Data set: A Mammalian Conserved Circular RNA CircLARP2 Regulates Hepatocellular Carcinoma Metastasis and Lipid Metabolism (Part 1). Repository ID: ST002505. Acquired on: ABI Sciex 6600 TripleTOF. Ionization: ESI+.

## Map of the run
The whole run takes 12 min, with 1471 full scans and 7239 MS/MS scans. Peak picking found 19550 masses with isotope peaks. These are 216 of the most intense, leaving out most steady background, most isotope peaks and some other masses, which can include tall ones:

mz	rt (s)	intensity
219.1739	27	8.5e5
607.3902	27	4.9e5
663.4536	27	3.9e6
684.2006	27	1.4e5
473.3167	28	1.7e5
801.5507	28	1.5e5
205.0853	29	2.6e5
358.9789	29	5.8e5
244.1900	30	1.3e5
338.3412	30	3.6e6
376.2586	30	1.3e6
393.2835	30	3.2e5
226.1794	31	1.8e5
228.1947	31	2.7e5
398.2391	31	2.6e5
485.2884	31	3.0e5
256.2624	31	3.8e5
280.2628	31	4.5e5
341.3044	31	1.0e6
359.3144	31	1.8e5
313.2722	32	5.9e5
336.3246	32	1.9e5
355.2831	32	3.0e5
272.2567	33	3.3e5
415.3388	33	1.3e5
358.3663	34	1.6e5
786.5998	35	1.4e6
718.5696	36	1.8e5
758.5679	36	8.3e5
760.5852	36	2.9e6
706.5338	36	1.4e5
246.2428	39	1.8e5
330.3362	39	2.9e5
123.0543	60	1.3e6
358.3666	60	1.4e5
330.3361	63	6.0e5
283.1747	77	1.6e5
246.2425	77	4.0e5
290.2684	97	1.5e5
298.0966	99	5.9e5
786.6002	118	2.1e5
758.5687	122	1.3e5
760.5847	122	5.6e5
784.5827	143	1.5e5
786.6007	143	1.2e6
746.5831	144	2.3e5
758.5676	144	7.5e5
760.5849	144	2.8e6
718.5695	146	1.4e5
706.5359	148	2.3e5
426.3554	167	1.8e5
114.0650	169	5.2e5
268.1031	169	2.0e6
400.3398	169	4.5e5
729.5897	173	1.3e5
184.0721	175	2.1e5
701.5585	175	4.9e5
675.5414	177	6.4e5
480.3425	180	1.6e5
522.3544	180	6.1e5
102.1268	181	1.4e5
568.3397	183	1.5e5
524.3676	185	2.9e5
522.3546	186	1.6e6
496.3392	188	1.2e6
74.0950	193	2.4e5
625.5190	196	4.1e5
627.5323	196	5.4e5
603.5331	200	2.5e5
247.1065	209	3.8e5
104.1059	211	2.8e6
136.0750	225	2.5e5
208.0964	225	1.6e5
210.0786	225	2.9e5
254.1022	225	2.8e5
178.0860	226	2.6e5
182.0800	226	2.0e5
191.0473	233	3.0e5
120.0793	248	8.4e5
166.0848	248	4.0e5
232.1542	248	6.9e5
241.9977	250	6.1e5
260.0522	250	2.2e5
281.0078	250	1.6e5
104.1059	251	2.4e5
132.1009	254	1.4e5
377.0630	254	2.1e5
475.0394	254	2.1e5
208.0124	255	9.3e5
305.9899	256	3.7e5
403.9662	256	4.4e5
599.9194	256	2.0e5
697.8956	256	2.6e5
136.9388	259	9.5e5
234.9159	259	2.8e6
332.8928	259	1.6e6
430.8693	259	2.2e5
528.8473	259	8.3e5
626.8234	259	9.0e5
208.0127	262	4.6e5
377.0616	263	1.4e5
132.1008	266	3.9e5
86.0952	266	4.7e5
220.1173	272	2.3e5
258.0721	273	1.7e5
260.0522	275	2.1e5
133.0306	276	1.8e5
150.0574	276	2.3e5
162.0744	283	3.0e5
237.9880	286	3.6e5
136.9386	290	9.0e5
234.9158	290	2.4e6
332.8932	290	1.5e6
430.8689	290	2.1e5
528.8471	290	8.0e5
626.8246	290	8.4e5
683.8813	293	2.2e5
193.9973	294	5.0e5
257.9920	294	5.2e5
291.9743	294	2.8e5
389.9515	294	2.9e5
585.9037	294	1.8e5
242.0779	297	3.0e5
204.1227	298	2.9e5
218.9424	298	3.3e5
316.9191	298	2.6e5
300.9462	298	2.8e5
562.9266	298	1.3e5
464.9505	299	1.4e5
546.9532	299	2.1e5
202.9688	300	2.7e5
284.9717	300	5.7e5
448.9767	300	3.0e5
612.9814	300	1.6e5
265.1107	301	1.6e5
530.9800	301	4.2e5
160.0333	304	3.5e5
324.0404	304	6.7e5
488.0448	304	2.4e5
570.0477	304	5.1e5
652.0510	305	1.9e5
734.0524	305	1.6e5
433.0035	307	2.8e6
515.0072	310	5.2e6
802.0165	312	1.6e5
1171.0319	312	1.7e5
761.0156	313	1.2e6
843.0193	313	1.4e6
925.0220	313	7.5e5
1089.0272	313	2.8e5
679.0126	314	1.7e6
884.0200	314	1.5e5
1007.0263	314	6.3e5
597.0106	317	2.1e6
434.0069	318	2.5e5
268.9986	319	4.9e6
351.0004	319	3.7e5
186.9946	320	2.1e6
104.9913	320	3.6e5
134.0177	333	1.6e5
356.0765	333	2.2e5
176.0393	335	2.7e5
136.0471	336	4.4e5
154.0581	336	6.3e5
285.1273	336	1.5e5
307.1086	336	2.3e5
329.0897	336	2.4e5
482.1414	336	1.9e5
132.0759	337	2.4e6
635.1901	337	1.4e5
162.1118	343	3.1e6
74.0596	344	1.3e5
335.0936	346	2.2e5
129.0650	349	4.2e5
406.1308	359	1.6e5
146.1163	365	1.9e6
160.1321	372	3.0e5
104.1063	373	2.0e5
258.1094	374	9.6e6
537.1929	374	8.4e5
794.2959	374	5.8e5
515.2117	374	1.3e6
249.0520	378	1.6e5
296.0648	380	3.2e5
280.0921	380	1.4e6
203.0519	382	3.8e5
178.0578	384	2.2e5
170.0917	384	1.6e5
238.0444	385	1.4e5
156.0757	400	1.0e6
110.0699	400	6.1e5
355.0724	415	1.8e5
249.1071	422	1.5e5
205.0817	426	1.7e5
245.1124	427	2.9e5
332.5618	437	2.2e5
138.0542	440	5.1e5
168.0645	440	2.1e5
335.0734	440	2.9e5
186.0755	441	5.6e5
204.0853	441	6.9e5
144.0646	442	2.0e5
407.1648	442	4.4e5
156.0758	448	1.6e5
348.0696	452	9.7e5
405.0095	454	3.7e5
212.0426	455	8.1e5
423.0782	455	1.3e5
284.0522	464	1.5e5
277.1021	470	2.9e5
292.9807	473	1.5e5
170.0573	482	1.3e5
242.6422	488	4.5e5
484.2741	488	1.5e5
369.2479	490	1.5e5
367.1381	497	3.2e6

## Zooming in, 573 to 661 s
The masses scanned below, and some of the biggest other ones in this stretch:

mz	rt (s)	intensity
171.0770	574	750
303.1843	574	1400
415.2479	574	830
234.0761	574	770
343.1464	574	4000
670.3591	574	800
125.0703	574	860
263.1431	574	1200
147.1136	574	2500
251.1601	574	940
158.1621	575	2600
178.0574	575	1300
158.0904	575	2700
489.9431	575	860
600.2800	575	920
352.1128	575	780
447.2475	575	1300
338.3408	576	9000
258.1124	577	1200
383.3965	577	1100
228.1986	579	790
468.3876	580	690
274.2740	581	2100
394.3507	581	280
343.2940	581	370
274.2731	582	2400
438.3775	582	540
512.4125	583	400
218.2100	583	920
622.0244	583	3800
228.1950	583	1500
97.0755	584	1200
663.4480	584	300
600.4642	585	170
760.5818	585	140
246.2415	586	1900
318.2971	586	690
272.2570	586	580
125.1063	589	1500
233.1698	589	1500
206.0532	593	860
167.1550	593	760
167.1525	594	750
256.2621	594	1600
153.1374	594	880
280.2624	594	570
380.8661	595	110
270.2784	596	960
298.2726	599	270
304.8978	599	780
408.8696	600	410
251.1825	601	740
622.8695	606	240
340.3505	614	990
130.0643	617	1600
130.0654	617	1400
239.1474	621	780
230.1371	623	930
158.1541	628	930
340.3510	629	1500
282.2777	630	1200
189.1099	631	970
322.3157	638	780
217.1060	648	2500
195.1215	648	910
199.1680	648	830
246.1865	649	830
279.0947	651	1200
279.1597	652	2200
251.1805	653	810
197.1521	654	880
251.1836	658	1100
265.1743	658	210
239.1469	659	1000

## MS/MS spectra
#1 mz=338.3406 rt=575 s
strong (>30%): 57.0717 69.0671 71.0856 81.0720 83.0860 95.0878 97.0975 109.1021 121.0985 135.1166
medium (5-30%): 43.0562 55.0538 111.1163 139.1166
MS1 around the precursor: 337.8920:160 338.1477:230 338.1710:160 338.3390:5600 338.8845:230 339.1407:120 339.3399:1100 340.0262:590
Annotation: Ion formula C22H44NO+; adduct and structure open. A better scan would help confirm this. Some main peaks are unassigned, so the spectrum may be mixed.

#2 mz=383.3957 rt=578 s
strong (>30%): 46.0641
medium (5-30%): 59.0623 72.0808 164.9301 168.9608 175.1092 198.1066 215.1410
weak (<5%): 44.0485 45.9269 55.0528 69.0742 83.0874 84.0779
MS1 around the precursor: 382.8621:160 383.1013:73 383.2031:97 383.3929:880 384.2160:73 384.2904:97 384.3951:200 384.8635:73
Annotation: Fragments with one fitting formula: 72.0808 C4H10N+, 46.0641 C2H8N+.

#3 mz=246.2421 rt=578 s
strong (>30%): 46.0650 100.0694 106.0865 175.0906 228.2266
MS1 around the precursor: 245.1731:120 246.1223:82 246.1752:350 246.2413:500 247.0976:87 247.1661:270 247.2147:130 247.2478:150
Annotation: Tentative composition C14H32NO2+. The spectrum may be mixed.

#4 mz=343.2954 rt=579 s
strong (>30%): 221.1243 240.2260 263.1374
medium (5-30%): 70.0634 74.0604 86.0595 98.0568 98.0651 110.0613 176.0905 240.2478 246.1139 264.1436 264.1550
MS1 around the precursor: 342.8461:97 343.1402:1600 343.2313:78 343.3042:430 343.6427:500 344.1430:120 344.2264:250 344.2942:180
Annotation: Fragments with one fitting formula: 110.0613 C6H8NO+, 86.0595 C4H8NO+, 74.0604 C3H8NO+.

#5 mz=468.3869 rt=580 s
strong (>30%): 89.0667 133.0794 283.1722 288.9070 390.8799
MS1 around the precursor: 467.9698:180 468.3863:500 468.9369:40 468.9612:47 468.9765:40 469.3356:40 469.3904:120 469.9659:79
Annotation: Tentative composition C24H54NO7+. A better scan would help confirm this. Some main peaks are unassigned, so the spectrum may be mixed. The spectrum may be mixed.

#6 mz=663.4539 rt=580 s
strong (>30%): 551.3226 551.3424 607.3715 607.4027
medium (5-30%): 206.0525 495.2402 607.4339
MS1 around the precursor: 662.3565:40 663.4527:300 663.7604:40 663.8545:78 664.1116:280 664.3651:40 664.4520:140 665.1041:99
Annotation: Tentative composition C42H64O4P+. A better scan would help confirm this. Some main peaks are unassigned, so the spectrum may be mixed. The spectrum may be mixed.

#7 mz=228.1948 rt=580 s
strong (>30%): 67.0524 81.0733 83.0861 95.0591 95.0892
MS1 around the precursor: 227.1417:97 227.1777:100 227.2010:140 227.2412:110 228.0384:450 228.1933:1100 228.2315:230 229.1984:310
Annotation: Ion formula C13H26NO2+; adduct and structure open. A better scan would help confirm this. Some main peaks are unassigned, so the spectrum may be mixed. The spectrum may be mixed.

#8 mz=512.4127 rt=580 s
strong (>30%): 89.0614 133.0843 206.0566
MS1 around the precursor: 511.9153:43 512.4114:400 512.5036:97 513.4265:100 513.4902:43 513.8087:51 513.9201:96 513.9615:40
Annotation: Tentative composition C26H58NO8+.

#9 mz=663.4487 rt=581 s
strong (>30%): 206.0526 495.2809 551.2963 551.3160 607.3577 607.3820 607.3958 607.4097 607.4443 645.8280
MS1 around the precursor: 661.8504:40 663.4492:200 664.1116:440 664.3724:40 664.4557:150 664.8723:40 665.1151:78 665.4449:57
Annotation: Tentative composition C42H64O4P+. A better scan would help confirm this. Some main peaks are unassigned, so the spectrum may be mixed. The spectrum may be mixed.

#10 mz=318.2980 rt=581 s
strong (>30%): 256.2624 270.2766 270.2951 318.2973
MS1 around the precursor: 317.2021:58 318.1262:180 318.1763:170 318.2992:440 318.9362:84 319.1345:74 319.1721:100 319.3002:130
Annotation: Ion formula C18H40NO3+; adduct and structure open. A better scan would help confirm this. The spectrum may be mixed.
Annotated peaks:
- 318.2973 C18H40NO3+ precursor
- 270.2766 C17H36NO+ loss of CH4O2
- 256.2624 C16H34NO+ loss of C2H6O2

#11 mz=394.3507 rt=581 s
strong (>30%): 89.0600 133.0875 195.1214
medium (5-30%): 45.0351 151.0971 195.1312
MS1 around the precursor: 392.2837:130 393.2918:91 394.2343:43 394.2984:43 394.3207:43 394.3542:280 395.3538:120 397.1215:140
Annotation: Likely formula C21H44O5 ([M+NH4]+, ion C21H48NO5+). Likely class: Organooxygen compounds.
Structure candidates for C21H44O5 [M+NH4]+, most likely first:
- 2-[2-[2-(2-tridecoxyethoxy)ethoxy]ethoxy]ethanol, CCCCCCCCCCCCCOCCOCCOCCOCCO, p=13%
- 2-[2-[2-(2-tridecan-7-yloxyethoxy)ethoxy]ethoxy]ethanol, CCCCCCC(CCCCCC)OCCOCCOCCOCCO, p=6%
- CCCCCCCCCCCC(C)OCCOCCOCCOCCO (in silico), p=4%
- other, p=77%
Annotated peaks:
- 195.1214 C8H19O5+ loss of C13H29N
- 151.0971 C6H15O4+

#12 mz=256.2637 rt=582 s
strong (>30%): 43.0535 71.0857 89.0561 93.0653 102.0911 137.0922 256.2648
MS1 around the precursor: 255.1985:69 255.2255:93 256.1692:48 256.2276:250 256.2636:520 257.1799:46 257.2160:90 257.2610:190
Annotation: Tentative composition C16H34NO+.
Structure candidates for C16H33NO [M+H]+, most likely first:
- N-undecylpentanamide, CCCCCCCCCCCNC(=O)CCCC, p=11%
- N-(9-methyldecyl)pentanamide, CCCCC(=O)NCCCCCCCCC(C)C, p=5%
- other, p=84%
Annotated peaks:
- 256.2648 C16H34NO+ precursor
- 102.0911 C5H12NO+ loss of C11H22
- 71.0857 C5H11+ loss of C11H23NO
- 43.0535 C3H7+

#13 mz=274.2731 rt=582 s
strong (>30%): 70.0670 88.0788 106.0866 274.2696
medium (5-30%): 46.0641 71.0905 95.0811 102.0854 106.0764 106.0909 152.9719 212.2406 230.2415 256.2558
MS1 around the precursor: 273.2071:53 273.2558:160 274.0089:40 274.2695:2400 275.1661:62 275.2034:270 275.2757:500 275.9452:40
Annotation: Fragments with one fitting formula: 106.0866 C4H12NO2+, 46.0641 C2H8N+.

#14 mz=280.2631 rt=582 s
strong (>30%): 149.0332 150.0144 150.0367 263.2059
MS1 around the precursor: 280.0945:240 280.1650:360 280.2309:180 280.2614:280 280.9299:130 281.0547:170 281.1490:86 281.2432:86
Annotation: Tentative composition C18H34NO+. Some main peaks are unassigned, so the spectrum may be mixed. The spectrum may be mixed.

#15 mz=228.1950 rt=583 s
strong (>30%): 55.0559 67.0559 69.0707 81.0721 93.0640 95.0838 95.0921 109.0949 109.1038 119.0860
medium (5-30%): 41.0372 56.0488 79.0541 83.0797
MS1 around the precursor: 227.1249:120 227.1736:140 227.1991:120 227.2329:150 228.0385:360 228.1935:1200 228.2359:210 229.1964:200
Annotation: Tentative composition C13H26NO2+. Some main peaks are unassigned, so the spectrum may be mixed.

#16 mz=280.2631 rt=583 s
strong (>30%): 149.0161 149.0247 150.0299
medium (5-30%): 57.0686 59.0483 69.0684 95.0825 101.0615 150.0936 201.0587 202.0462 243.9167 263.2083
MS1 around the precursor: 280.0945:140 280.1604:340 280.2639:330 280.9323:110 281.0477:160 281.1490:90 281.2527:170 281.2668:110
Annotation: Tentative composition C18H34NO+. Another ion of the same compound would help confirm this. Some main peaks are unassigned, so the spectrum may be mixed. The spectrum may be mixed.

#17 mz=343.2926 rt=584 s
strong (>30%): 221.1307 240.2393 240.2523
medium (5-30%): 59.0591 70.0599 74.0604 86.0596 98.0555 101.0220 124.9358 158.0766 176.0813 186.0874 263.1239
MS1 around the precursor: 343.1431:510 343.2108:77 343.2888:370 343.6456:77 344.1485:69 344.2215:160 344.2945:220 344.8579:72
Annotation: Fragments with one fitting formula: 86.0596 C4H8NO+, 74.0604 C3H8NO+, 59.0591 C2H7N2+.

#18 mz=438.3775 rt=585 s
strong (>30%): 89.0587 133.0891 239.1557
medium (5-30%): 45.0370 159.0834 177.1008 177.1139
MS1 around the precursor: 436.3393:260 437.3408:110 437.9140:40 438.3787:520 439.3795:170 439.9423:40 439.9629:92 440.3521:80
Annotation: Tentative composition C23H52NO6+.

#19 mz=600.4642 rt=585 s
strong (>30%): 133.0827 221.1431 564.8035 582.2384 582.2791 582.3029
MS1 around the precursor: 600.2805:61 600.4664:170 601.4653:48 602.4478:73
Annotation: Tentative composition C30H66NO10+. Some main peaks are unassigned, so the spectrum may be mixed. The spectrum may be mixed.

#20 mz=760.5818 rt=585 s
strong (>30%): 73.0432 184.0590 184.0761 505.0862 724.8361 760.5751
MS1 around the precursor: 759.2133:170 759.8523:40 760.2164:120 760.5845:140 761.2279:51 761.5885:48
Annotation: Likely formula C42H82NO8P ([M+H]+, ion C42H83NO8P+). Likely class: Glycerophospholipids. The spectrum may be mixed.
Annotated peaks:
- 184.0761 C12H10NO+
- 184.0590 C8H10NO4+

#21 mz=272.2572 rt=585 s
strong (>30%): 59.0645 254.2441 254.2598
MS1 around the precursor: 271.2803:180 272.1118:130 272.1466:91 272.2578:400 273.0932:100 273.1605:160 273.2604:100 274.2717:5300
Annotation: Tentative composition C16H34NO2+. A better scan would help confirm this. Some main peaks are unassigned, so the spectrum may be mixed. The spectrum may be mixed.

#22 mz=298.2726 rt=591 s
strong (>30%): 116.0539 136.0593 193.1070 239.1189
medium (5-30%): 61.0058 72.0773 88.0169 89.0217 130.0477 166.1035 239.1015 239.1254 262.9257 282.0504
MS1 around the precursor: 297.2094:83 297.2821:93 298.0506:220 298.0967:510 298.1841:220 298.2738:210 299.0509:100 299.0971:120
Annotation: Tentative composition C18H36NO2+. A better scan would help confirm this. Some main peaks are unassigned, so the spectrum may be mixed. The spectrum may be mixed.

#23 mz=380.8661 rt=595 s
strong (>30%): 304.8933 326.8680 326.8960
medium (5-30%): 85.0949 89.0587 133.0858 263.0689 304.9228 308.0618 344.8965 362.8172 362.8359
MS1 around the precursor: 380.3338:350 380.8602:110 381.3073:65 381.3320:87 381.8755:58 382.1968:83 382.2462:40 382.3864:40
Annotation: Likely inorganic or metal-containing ion.

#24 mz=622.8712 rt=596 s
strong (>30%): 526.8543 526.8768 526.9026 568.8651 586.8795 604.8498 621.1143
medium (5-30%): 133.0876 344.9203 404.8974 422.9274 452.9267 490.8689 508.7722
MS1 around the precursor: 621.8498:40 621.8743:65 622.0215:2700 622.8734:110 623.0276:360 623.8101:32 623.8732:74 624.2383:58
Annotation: Likely inorganic or metal-containing ion. The spectrum may be mixed.

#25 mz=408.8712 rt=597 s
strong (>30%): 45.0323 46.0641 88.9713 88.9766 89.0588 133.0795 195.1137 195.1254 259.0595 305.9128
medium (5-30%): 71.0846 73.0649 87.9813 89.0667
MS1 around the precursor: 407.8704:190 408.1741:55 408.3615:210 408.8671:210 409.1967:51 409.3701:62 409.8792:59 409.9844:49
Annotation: Fragments with one fitting formula: 89.0588 C4H9O2+, 71.0846 C5H11+, 46.0641 C2H8N+, 45.0323 C2H5O+.

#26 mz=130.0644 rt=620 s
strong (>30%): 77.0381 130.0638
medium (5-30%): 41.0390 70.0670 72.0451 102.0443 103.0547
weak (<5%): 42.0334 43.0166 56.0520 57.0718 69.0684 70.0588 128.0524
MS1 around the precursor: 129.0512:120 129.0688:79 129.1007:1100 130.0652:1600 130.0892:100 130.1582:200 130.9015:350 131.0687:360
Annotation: Ion formula C9H8N+; adduct and structure open.
Annotated peaks:
- 130.0638 C9H8N+ precursor
- 103.0547 C8H7+ loss of HCN
- 77.0381 C6H5+ loss of C3H3N
- 42.0334 C2H4N+ loss of C7H4
- 41.0390 C3H5+ loss of C6H3N

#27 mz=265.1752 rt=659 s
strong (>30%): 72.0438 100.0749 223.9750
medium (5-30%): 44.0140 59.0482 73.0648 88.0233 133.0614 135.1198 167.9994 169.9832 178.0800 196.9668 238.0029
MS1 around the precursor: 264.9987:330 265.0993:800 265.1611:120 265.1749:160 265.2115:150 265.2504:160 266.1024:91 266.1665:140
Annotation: Fragments with one fitting formula: 72.0438 C3H6NO+, 59.0482 C3H7O+. The spectrum may be mixed.

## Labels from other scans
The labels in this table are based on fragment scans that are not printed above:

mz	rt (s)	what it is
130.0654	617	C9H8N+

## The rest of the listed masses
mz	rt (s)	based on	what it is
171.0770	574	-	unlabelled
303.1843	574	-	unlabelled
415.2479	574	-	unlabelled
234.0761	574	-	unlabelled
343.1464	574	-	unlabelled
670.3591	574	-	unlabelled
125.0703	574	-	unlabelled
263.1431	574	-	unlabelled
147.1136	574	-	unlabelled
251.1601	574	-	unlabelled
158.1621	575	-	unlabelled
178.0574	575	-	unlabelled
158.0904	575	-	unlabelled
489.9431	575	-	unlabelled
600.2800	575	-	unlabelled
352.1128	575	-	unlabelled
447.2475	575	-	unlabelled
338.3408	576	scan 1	probably C22H44NO+ (the spectrum may be mixed)
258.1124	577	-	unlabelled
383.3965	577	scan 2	unlabelled
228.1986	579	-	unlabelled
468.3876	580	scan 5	tentatively C24H54NO7+ (the spectrum may be mixed)
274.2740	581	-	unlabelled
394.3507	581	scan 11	probably C21H44O5 [M+NH4]+
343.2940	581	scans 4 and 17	unlabelled
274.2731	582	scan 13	unlabelled
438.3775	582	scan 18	tentatively C23H52NO6+
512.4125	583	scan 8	tentatively C26H58NO8+
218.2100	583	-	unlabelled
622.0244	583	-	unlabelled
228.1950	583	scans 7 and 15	probably C13H26NO2+ (the spectrum may be mixed)
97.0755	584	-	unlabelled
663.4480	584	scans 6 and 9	tentatively C42H64O4P+ (the spectrum may be mixed)
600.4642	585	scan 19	tentatively C30H66NO10+ (the spectrum may be mixed)
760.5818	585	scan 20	probably C42H82NO8P [M+H]+ (the spectrum may be mixed)
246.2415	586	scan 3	tentatively C14H32NO2+ (the spectrum may be mixed)
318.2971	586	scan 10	probably C18H40NO3+ (the spectrum may be mixed)
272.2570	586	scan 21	tentatively C16H34NO2+ (the spectrum may be mixed)
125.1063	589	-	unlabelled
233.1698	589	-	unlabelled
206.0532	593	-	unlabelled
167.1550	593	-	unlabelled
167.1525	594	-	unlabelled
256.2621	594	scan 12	tentatively C16H34NO+
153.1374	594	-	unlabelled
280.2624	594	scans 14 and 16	tentatively C18H34NO+ (the spectrum may be mixed)
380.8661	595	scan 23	probably an inorganic or metal-containing ion
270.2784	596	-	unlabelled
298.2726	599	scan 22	tentatively C18H36NO2+ (the spectrum may be mixed)
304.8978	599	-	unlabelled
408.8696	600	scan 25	unlabelled
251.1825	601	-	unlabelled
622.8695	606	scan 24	probably an inorganic or metal-containing ion
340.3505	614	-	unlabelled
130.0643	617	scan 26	C9H8N+
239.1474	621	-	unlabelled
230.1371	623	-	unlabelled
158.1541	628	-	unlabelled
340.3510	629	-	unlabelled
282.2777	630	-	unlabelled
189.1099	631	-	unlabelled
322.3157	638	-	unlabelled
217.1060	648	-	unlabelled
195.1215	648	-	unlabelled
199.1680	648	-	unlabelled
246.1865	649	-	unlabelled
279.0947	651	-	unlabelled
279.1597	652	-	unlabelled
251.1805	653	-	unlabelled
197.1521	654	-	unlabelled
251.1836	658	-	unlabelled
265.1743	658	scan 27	unlabelled
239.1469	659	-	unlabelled